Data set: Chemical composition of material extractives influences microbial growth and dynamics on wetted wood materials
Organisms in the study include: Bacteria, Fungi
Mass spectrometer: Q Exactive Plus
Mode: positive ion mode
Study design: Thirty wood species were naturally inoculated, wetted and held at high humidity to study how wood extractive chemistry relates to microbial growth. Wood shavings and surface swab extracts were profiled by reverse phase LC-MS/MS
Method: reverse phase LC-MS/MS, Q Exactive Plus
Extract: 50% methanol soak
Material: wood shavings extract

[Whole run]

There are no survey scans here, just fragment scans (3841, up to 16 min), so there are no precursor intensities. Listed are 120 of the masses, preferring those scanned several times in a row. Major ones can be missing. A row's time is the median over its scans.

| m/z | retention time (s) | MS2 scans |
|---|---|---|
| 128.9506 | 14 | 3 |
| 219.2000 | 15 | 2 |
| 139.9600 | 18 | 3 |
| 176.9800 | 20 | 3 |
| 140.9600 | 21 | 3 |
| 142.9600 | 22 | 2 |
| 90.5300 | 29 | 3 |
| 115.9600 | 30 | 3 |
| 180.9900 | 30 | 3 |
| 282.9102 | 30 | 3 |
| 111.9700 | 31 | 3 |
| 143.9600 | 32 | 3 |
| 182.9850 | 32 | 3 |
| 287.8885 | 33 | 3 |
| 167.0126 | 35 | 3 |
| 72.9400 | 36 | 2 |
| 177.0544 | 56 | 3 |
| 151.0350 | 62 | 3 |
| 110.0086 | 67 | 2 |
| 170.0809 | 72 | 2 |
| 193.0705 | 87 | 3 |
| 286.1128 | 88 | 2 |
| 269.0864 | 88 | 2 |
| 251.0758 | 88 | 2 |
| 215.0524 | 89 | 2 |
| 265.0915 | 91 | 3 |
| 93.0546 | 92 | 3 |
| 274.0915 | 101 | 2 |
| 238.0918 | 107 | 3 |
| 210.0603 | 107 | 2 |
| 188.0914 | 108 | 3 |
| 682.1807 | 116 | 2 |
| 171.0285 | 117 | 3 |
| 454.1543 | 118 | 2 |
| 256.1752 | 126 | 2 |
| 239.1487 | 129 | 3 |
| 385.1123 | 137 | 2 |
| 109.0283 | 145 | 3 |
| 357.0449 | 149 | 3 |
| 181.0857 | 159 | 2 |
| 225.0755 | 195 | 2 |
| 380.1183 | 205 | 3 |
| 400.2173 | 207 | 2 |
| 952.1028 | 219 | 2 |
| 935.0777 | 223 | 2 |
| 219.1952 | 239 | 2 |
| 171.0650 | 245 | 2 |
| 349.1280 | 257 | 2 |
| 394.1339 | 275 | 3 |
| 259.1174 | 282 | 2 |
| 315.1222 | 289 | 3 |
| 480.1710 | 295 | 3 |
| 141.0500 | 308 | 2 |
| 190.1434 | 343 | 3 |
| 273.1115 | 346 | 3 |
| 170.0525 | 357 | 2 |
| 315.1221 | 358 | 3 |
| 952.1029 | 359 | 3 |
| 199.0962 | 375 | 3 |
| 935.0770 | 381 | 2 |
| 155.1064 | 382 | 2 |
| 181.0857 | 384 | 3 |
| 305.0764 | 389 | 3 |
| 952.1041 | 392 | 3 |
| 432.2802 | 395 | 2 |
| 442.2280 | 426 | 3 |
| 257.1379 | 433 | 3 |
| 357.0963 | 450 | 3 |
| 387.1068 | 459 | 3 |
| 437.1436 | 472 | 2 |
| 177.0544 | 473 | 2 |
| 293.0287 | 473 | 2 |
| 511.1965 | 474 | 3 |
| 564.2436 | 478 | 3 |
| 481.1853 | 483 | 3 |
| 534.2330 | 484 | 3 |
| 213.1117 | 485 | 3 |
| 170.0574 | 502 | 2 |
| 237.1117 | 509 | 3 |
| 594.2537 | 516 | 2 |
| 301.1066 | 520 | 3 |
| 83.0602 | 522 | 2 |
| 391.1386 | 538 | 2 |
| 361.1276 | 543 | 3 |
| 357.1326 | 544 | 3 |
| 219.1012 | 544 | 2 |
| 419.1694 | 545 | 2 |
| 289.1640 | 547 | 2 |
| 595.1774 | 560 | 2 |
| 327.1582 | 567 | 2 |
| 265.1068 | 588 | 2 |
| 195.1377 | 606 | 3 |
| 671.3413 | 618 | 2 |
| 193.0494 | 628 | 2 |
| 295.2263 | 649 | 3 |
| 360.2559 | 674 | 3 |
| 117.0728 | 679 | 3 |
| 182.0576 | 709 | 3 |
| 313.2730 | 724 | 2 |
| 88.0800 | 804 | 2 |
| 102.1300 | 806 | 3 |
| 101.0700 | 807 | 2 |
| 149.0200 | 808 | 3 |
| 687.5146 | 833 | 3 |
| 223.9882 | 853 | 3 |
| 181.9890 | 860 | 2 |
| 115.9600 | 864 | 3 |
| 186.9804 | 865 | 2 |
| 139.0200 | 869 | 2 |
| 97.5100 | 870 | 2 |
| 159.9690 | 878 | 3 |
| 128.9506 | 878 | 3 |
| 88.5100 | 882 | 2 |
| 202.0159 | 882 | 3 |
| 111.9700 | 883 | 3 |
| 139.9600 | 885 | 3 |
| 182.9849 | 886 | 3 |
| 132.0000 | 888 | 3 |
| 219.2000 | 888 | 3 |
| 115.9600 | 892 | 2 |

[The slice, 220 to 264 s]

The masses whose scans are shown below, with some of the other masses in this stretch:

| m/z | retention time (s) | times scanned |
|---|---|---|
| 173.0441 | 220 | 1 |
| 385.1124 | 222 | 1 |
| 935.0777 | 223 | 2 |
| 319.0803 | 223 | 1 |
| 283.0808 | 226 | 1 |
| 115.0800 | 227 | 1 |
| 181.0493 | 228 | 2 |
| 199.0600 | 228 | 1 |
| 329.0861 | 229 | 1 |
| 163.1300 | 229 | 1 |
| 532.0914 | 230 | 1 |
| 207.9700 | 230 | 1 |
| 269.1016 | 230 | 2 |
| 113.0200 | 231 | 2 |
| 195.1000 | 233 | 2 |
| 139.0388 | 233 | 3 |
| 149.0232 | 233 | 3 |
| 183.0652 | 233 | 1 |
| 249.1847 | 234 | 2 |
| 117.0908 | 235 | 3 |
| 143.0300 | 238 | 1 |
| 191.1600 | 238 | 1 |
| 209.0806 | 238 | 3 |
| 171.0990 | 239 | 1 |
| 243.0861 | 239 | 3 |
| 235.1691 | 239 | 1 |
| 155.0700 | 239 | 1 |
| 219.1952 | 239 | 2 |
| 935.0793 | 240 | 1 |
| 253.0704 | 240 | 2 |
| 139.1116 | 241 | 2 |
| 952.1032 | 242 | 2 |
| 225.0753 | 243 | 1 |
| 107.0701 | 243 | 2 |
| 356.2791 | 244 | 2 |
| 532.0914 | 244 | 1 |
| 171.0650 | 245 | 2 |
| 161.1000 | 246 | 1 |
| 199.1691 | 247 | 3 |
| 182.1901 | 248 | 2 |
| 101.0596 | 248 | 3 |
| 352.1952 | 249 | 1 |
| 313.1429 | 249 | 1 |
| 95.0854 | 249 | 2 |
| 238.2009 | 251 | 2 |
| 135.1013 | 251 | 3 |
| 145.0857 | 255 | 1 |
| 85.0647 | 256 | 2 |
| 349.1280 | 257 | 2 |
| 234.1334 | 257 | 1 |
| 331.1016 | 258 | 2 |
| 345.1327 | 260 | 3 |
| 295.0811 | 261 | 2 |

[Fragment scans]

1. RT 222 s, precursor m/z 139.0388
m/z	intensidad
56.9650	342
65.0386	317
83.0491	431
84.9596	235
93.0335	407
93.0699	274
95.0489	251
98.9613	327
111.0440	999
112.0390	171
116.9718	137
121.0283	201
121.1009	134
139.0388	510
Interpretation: Tentatively 3,4-Dihydroxybenzaldehyde, O=Cc1ccc(O)c(O)c1 (C7H6O3, [M+H]+). (p = 0.59).
Possible structures for C7H6O3 [M+H]+ (probability): 3,4-Dihydroxybenzaldehyde, O=Cc1ccc(O)c(O)c1, p=0.59; 2,3-Dihydroxybenzaldehyde, O=Cc1cccc(O)c1O, p=0.06; 2,5-Dihydroxybenzaldehyde, O=Cc1cc(O)ccc1O, p=0.04; other, p=0.31
Peak assignments: 65.0386 = C5H5+; 83.0491 = C5H7O+; 93.0335 = C6H5O+; 95.0489 = C6H7O+; 111.0440 = C6H7O2+; 121.0283 = C7H5O2+; 139.0388 = C7H7O3+ precursor

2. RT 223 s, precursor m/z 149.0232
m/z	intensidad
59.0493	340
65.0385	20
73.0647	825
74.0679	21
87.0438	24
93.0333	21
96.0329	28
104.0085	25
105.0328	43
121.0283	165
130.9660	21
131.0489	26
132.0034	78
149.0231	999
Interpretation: Best ion formula, uncertain: C8H5O3+. This scan alone may not settle the call.

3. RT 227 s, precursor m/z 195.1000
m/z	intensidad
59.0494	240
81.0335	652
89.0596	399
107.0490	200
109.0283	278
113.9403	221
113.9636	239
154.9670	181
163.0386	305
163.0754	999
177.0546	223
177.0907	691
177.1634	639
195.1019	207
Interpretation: Likely formula C11H14O3 ([M+H]+, ion C11H15O3+). (p = 0.89).
Peak assignments: 59.0494 = C3H7O+; 81.0335 = C5H5O+; 107.0490 = C7H7O+; 109.0283 = C6H5O2+; 163.0754 = C10H11O2+; 177.0907 = C11H13O2+; 195.1019 = C11H15O3+ precursor

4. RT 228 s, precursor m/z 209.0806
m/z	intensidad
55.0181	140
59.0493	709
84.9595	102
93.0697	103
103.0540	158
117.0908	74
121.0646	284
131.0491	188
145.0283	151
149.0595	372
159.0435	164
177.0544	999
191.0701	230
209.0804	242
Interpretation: The ion is C11H13O4+. (p = 1.00).
Possible structures for C11H12O4 [M+H]+ (probability): Sinapaldehyde, COc1cc(C=CC=O)cc(OC)c1O, p=0.19; Methyl ferulate, COC(=O)C=Cc1ccc(O)c(OC)c1, p=0.06; other, p=0.75
Peak assignments: 55.0181 = C3H3O+; 59.0493 = C3H7O+; 93.0697 = C7H9+; 103.0540 = C8H7+; 121.0646 = C8H9O+; 131.0491 = C9H7O+; 145.0283 = C9H5O2+; 149.0595 = C9H9O2+; 159.0435 = C10H7O2+; 177.0544 = C10H9O3+; 191.0701 = C11H11O3+; 209.0804 = C11H13O4+ precursor

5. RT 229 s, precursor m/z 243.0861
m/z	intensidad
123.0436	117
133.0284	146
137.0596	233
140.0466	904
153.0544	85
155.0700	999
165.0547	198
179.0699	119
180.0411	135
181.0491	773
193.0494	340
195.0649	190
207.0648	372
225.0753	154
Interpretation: Likely formula C11H14O6 ([M+H]+, ion C11H15O6+). (p = 0.99).
Possible structures for C11H14O6 [M+H]+ (probability): 2,3-dihydroxy-1-(4-hydroxy-3,5-dimethoxyphenyl)propan-1-one, COc1cc(C(=O)C(O)CO)cc(OC)c1O, p=0.48; methyl 2-hydroxy-2-(4-hydroxy-3,5-dimethoxyphenyl)acetate, COC(=O)C(O)c1cc(OC)c(O)c(OC)c1, p=0.04; other, p=0.48
Peak assignments: 123.0436 = C7H7O2+; 133.0284 = C8H5O2+; 137.0596 = C8H9O2+; 140.0466 = C7H8O3+•; 153.0544 = C8H9O3+; 155.0700 = C8H11O3+; 165.0547 = C9H9O3+; 179.0699 = C10H11O3+; 180.0411 = C9H8O4+•; 181.0491 = C9H9O4+; 193.0494 = C10H9O4+; 195.0649 = C10H11O4+; 207.0648 = C11H11O4+; 225.0753 = C11H13O5+

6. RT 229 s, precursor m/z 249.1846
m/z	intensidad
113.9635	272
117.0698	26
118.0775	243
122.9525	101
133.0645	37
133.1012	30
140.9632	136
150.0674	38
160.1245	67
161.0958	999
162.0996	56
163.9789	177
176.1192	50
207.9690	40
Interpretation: The ion is C16H25O2+. (p = 0.97). Class: Organooxygen compounds. May be an in-source fragment.
Peak assignments: 118.0775 = C9H10+•; 161.0958 = C11H13O+

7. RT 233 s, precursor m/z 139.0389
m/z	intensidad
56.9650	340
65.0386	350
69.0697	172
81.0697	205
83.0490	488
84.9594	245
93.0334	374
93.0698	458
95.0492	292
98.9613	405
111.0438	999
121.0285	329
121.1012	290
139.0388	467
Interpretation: The ion is C7H7O3+. (p = 1.00).
Peak assignments: 65.0386 = C5H5+; 83.0490 = C5H7O+; 93.0334 = C6H5O+; 95.0492 = C6H7O+; 111.0438 = C6H7O2+; 121.0285 = C7H5O2+; 139.0388 = C7H7O3+ precursor

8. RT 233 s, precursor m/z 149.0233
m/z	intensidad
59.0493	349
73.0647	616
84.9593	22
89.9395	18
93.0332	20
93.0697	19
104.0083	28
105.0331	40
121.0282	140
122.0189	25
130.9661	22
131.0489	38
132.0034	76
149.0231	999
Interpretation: Best ion formula, uncertain: C8H5O3+. May be an in-source fragment.

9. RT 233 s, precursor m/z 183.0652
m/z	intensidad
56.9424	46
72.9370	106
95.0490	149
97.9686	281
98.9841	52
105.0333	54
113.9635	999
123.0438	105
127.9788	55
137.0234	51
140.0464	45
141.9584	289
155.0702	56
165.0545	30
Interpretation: Likely formula C9H10O4 ([M+H]+, ion C9H11O4+). Much of the strong signal is not assigned to this ion.

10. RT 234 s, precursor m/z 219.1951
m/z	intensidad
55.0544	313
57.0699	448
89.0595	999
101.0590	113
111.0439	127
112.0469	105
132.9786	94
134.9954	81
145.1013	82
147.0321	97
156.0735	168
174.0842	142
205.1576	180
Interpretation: Likely formula C12H26O3 ([M+H]+, ion C12H27O3+). (p = 0.96).
Peak assignments: 55.0544 = C4H7+; 57.0699 = C4H9+; 101.0590 = C5H9O2+

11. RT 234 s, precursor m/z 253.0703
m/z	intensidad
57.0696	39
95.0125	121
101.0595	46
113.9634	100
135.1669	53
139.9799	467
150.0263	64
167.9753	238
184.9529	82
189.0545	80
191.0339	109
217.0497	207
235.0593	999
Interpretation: Best ion formula, uncertain: C12H13O6+. (p = 0.81).
Possible structures for C12H12O6 [M+H]+ (probability): Pestaisocoumarin A, Cc1c(O)cc2c(CO)c(CO)oc(=O)c2c1O, p=0.12; Acremonone F, Cc1c(O)cc(O)c2c(=O)oc(CO)c(CO)c12, p=0.05; other, p=0.83
Peak assignments: 95.0125 = C5H3O2+; 101.0595 = C5H9O2+; 189.0545 = C11H9O3+; 191.0339 = C10H7O4+; 217.0497 = C12H9O4+; 235.0593 = C12H11O5+

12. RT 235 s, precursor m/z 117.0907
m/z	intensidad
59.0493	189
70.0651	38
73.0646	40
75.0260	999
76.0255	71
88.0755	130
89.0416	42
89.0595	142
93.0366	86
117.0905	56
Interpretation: The ion is C6H13O2+. This scan alone may not settle the call. Much of the strong signal is not assigned to this ion.

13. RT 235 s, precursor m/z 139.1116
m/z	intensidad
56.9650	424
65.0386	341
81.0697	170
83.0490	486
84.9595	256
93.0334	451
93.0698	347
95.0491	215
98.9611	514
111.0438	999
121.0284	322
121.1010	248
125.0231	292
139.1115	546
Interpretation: The ion is C9H15O+. Much of the strong signal is not assigned to this ion.

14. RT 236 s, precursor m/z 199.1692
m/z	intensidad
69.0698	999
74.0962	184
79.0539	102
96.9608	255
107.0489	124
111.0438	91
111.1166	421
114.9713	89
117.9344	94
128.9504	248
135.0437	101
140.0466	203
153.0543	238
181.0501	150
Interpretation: Likely formula C12H22O2 ([M+H]+, ion C12H23O2+). (p = 0.78).
Peak assignments: 69.0698 = C5H9+; 79.0539 = C6H7+; 111.1166 = C8H15+

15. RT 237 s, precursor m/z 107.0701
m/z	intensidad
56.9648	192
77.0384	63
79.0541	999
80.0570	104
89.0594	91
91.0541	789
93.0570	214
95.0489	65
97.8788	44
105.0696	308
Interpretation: The ion is C4H11O3+. Much of the strong signal is not assigned to this ion.

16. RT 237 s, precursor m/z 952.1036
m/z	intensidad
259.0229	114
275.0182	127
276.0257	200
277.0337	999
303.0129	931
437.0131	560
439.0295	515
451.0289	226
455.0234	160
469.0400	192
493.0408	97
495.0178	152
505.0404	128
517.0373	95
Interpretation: Likely formula C41H26O26 ([M+NH4]+, ion C41H30NO26+). (p = 0.93).
Possible structures for C41H26O26 [M+NH4]+ (probability): Castalagin, O=C1OCC2OC(=O)c3cc(O)c(O)c(O)c3-c3c(O)c(O)c(O)c4c3C(=O)OC(C2OC(=O)c2cc(O)c(O)c(O)c2-c2c1cc(O)c(O)c2O)C1OC(=O)c2c-4c(O)c(O)c(O)c2C1O, p=0.18; O=C1OC2C(COC(=O)c3cc(O)c(O)c(O)c3-c3cc1c(O)c(O)c3O)OC(=O)c1cc(O)c(O)c(O)c1-c1c(O)c(O)c(O)c3c1C(=O)OC2C1OC(=O)c2c-3c(O)c(O)c(O)c2C1O, p=0.04; O=C1OCC2OC(=O)c3cc(O)c(O)c(O)c3-c3c(O)c(O)c(O)c4c3C(=O)OC(C2OC(=O)c2cc(O)c(O)c(O)c2-c2cc1c(O)c(O)c2O)C1OC(=O)c2c-4c(O)c(O)c(O)c2C1O, p=0.03; other, p=0.75
Peak assignments: 259.0229 = C13H7O6+; 275.0182 = C13H7O7+; 276.0257 = C13H8O7+•; 277.0337 = C13H9O7+; 439.0295 = C21H11O11+; 455.0234 = C21H11O12+; 469.0400 = C22H13O12+; 493.0408 = C24H13O12+; 505.0404 = C25H13O12+

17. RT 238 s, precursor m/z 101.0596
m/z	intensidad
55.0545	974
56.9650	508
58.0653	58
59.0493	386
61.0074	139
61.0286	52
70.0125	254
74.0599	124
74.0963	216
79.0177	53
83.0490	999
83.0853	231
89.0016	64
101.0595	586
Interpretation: Likely formula C5H8O2 ([M+H]+, ion C5H9O2+). This scan alone may not settle the call. (p = 0.90).
Possible structures for C5H8O2 [M+H]+ (probability): Acetylacetone, CC(=O)CC(C)=O, p=0.22; 4-Oxopentanal, CC(=O)CCC=O, p=0.10; Glutaraldehyde, O=CCCCC=O, p=0.06; 5-valerolactone, O=C1CCCCO1, p=0.06; other, p=0.56
Peak assignments: 55.0545 = C4H7+; 59.0493 = C3H7O+; 61.0286 = C2H5O2+; 83.0490 = C5H7O+; 101.0595 = C5H9O2+ precursor

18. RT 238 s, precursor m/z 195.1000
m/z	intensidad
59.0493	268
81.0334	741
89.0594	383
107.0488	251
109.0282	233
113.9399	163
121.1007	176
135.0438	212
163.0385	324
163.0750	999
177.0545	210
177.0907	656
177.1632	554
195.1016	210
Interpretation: Likely formula C11H14O3 ([M+H]+, ion C11H15O3+). (p = 0.88).
Peak assignments: 59.0493 = C3H7O+; 81.0334 = C5H5O+; 107.0488 = C7H7O+; 109.0282 = C6H5O2+; 121.1007 = C9H13+; 135.0438 = C8H7O2+; 163.0750 = C10H11O2+; 177.0907 = C11H13O2+; 195.1016 = C11H15O3+ precursor

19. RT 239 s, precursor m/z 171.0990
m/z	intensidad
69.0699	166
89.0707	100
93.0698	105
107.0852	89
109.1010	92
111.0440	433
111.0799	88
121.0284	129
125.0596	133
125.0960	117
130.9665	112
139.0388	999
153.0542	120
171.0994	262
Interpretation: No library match. No confident formula. Small ions: 125.0596 C7H9O2+, 111.0440 C6H7O2+.

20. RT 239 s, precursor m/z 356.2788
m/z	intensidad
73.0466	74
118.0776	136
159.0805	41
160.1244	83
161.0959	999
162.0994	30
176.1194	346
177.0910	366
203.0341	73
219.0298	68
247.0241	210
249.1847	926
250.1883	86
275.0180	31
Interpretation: Tentatively 1,4-bis(2-tert-butylperoxypropan-2-yl)benzene, CC(C)(C)OOC(C)(C)c1ccc(C(C)(C)OOC(C)(C)C)cc1 (C20H34O4, [M+NH4]+). (p = 0.56).
Possible structures for C20H34O4 [M+NH4]+ (probability): 1,4-bis(2-tert-butylperoxypropan-2-yl)benzene, CC(C)(C)OOC(C)(C)c1ccc(C(C)(C)OOC(C)(C)C)cc1, p=0.56; other, p=0.44
Peak assignments: 118.0776 = C9H10+•; 159.0805 = C11H11O+; 161.0959 = C11H13O+; 176.1194 = C12H16O+•; 177.0910 = C11H13O2+

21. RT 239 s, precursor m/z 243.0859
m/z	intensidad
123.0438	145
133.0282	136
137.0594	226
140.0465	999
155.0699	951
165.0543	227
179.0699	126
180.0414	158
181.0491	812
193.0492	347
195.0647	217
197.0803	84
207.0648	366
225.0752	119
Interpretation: Likely formula C11H14O6 ([M+H]+, ion C11H15O6+). (p = 1.00).
Possible structures for C11H14O6 [M+H]+ (probability): 2,3-dihydroxy-1-(4-hydroxy-3,5-dimethoxyphenyl)propan-1-one, COc1cc(C(=O)C(O)CO)cc(OC)c1O, p=0.48; methyl 2-hydroxy-2-(4-hydroxy-3,5-dimethoxyphenyl)acetate, COC(=O)C(O)c1cc(OC)c(O)c(OC)c1, p=0.04; other, p=0.48
Peak assignments: 123.0438 = C7H7O2+; 133.0282 = C8H5O2+; 137.0594 = C8H9O2+; 140.0465 = C7H8O3+•; 155.0699 = C8H11O3+; 165.0543 = C9H9O3+; 179.0699 = C10H11O3+; 180.0414 = C9H8O4+•; 181.0491 = C9H9O4+; 193.0492 = C10H9O4+; 195.0647 = C10H11O4+; 197.0803 = C10H13O4+; 207.0648 = C11H11O4+; 225.0752 = C11H13O5+

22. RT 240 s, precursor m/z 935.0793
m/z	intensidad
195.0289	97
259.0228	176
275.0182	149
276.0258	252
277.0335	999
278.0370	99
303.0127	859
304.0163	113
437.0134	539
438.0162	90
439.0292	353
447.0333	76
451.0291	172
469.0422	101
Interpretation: Comes out with scan 16, and the two masses fit one molecule, C41H26O26, as [M+NH4]+ there and [M+H]+ here. [M+H]+ of C41H26O26; a weak lead is Castalagin, O=C1OCC2OC(=O)c3cc(O)c(O)c(O)c3-c3c(O)c(O)c(O)c4c3C(=O)OC(C2OC(=O)c2cc(O)c(O)c(O)c2-c2c1cc(O)c(O)c2O)C1OC(=O)c2c-4c(O)c(O)c(O)c2C1O or something close to it. (p = 0.52). Class: Tannins.
Possible structures for C41H26O26 [M+H]+ (probability): Castalagin, O=C1OCC2OC(=O)c3cc(O)c(O)c(O)c3-c3c(O)c(O)c(O)c4c3C(=O)OC(C2OC(=O)c2cc(O)c(O)c(O)c2-c2c1cc(O)c(O)c2O)C1OC(=O)c2c-4c(O)c(O)c(O)c2C1O, p=0.28; O=C1OCC2OC(=O)c3cc(O)c(O)c(O)c3-c3c(O)c(O)c(O)c4c3C(=O)OC(C2OC(=O)c2cc(O)c(O)c(O)c2-c2cc1c(O)c(O)c2O)C1OC(=O)c2c-4c(O)c(O)c(O)c2C1O, p=0.06; O=C1OC2C(COC(=O)c3cc(O)c(O)c(O)c3-c3cc1c(O)c(O)c3O)OC(=O)c1cc(O)c(O)c(O)c1-c1c(O)c(O)c(O)c3c1C(=O)OC2C1OC(=O)c2c-3c(O)c(O)c(O)c2C1O, p=0.04; other, p=0.62
Peak assignments: 195.0289 = C9H7O5+; 259.0228 = C13H7O6+; 275.0182 = C13H7O7+; 276.0258 = C13H8O7+•; 277.0335 = C13H9O7+; 439.0292 = C21H11O11+; 469.0422 = C22H13O12+

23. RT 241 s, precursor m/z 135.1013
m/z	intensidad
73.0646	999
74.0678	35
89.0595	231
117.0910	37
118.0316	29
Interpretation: [M+H]+ of C6H14O3, probably 2-(2-Ethoxyethoxy)ethanol, CCOCCOCCO. (p = 0.80).
Possible structures for C6H14O3 [M+H]+ (probability): 2-(2-Ethoxyethoxy)ethanol, CCOCCOCCO, p=0.80; other, p=0.20
Peak assignments: 73.0646 = C4H9O+ (*CCOCC); 89.0595 = C4H9O2+

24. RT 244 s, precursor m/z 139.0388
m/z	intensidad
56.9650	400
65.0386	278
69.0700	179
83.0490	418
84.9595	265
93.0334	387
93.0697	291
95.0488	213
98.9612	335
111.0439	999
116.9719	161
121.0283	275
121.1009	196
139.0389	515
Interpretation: The ion is C7H7O3+. (p = 1.00).
Peak assignments: 65.0386 = C5H5+; 83.0490 = C5H7O+; 93.0334 = C6H5O+; 95.0488 = C6H7O+; 111.0439 = C6H7O2+; 121.0283 = C7H5O2+; 139.0389 = C7H7O3+ precursor

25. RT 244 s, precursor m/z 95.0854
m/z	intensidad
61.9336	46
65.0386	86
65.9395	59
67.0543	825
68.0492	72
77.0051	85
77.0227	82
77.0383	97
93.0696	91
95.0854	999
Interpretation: The ion is C7H11+. (p = 1.00).
Peak assignments: 65.0386 = C5H5+; 67.0543 = C5H7+; 95.0854 = C7H11+ precursor

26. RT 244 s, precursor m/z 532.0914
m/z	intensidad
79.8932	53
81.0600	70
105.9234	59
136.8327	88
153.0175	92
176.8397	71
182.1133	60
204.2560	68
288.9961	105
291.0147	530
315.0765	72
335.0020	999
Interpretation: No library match. No confident formula.

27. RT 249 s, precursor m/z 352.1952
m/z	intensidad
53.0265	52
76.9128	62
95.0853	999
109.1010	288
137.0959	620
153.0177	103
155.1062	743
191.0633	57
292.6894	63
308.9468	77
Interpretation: Likely formula C15H26O8 ([M+NH4]+, ion C15H30NO8+). (p = 0.97).
Peak assignments: 95.0853 = C7H11+; 109.1010 = C8H13+; 137.0959 = C9H13O+; 153.0177 = C7H5O4+; 155.1062 = C9H15O2+

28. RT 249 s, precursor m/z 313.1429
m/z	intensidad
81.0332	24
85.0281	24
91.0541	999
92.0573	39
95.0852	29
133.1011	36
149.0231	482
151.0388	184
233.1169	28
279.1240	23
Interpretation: Benzyl butyl phthalate, CCCCOC(=O)c1ccccc1C(=O)OCc1ccccc1 or a close isomer (C19H20O4, [M+H]+). (p = 0.92).
Peak assignments: 91.0541 = C7H7+; 149.0231 = C8H5O3+; 151.0388 = C8H7O3+

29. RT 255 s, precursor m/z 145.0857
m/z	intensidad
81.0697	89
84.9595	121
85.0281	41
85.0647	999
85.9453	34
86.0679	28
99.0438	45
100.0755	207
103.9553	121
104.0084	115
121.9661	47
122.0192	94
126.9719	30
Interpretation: Likely formula C7H12O3 ([M+H]+, ion C7H13O3+). (p = 0.93).
Peak assignments: 81.0697 = C6H9+; 85.0281 = C4H5O2+; 85.0647 = C5H9O+; 99.0438 = C5H7O2+

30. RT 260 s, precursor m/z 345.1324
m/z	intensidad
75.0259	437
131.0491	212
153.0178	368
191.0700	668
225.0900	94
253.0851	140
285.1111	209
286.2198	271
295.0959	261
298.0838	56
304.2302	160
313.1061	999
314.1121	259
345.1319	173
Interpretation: Best ion formula, uncertain: C19H21O6+. This scan alone may not settle the call. (p = 0.76).
Peak assignments: 131.0491 = C9H7O+; 153.0178 = C7H5O4+; 191.0700 = C11H11O3+; 225.0900 = C15H13O2+; 253.0851 = C16H13O3+; 285.1111 = C17H17O4+; 295.0959 = C18H15O4+; 313.1061 = C18H17O5+; 345.1319 = C19H21O6+ precursor

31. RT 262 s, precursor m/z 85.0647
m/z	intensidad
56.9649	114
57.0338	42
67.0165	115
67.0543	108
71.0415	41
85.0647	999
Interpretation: Likely formula C5H8O ([M+H]+, ion C5H9O+).

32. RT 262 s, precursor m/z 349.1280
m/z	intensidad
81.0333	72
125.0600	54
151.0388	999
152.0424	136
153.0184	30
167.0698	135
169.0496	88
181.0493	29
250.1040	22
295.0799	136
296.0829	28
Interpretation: Best ion formula, uncertain: C18H21O7+. (p = 0.59).
Peak assignments: 81.0333 = C5H5O+; 125.0600 = C7H9O2+; 151.0388 = C8H7O3+; 167.0698 = C9H11O3+; 169.0496 = C8H9O4+; 295.0799 = C14H15O7+

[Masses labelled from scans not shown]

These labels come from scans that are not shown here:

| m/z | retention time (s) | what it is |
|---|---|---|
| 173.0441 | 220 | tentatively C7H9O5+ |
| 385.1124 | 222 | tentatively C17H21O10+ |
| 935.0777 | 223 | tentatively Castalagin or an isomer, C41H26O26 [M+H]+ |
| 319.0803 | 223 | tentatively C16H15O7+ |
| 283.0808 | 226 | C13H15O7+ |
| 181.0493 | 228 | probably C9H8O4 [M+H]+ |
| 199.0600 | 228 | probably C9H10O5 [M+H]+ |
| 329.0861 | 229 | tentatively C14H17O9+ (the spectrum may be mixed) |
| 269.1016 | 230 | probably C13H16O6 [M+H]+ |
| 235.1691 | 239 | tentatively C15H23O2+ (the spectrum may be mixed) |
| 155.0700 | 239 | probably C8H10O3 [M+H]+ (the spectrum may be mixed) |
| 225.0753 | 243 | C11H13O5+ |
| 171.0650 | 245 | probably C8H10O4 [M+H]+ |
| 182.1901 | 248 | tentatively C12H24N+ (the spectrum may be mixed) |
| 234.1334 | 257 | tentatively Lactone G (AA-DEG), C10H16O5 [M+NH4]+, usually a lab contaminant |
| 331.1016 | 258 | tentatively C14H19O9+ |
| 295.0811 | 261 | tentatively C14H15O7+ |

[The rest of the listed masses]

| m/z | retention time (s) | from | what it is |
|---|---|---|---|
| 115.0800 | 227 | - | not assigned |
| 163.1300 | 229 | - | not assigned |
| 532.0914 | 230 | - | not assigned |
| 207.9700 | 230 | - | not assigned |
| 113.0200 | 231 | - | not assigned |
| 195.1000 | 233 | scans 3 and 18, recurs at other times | probably C11H14O3 [M+H]+ (perhaps background, or a peak's tail) |
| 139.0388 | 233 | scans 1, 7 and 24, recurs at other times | tentatively 3,4-Dihydroxybenzaldehyde, C7H6O3 [M+H]+ (perhaps background, or a peak's tail) |
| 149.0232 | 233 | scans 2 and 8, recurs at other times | tentatively C8H5O3+ (perhaps background, or a peak's tail) |
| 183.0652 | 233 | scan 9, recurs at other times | probably C9H10O4 [M+H]+ (the spectrum may be mixed) (perhaps background, or a peak's tail) |
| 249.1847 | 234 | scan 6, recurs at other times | C16H25O2+ (perhaps background, or a peak's tail) |
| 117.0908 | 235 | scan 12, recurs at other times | probably C6H13O2+ (the spectrum may be mixed) (perhaps background, or a peak's tail) |
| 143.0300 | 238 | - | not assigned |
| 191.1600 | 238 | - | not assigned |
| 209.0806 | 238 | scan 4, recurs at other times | C11H13O4+ (perhaps background, or a peak's tail) |
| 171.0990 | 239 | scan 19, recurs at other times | not assigned (perhaps background, or a peak's tail) |
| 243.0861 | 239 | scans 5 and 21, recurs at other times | probably C11H14O6 [M+H]+ (perhaps background, or a peak's tail) |
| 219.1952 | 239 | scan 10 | probably C12H26O3 [M+H]+ |
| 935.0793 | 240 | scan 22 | tentatively Castalagin or an isomer, C41H26O26 [M+H]+ |
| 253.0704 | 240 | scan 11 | tentatively C12H13O6+ |
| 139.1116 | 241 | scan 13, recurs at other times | probably C9H15O+ (the spectrum may be mixed) (perhaps background, or a peak's tail) |
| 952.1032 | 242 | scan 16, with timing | probably [M+NH4]+ of the molecule that gives 935.0793 (tentatively Castalagin or an isomer) |
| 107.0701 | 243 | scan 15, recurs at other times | probably C4H11O3+ (the spectrum may be mixed) (perhaps background, or a peak's tail) |
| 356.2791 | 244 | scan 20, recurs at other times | tentatively 1,4-bis(2-tert-butylperoxypropan-2-yl)benzene, C20H34O4 [M+NH4]+, usually a lab contaminant (perhaps background, or a peak's tail) |
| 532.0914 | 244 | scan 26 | not assigned |
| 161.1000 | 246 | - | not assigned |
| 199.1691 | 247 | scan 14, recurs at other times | probably C12H22O2 [M+H]+ (perhaps background, or a peak's tail) |
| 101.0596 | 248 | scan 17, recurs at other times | probably C5H8O2 [M+H]+ (perhaps background, or a peak's tail) |
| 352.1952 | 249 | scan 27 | probably C15H26O8 [M+NH4]+ |
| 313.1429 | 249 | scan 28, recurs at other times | Benzyl butyl phthalate or an isomer, C19H20O4 [M+H]+, usually a lab contaminant (perhaps background, or a peak's tail) |
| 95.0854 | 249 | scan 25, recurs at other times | C7H11+ (perhaps background, or a peak's tail) |
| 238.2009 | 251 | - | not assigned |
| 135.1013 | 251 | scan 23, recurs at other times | likely 2-(2-Ethoxyethoxy)ethanol, C6H14O3 [M+H]+, usually a lab contaminant (perhaps background, or a peak's tail) |
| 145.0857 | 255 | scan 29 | probably C7H12O3 [M+H]+ |
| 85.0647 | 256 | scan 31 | probably C5H8O [M+H]+ |
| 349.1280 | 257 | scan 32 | tentatively C18H21O7+ |
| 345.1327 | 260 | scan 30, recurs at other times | tentatively C19H21O6+ (perhaps background, or a peak's tail) |

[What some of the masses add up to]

- At 240 s, 2 masses probably come from one molecule, tentatively Castalagin or an isomer (C41H26O26): 935.0793 [M+H]+ and 952.1032 [M+NH4]+.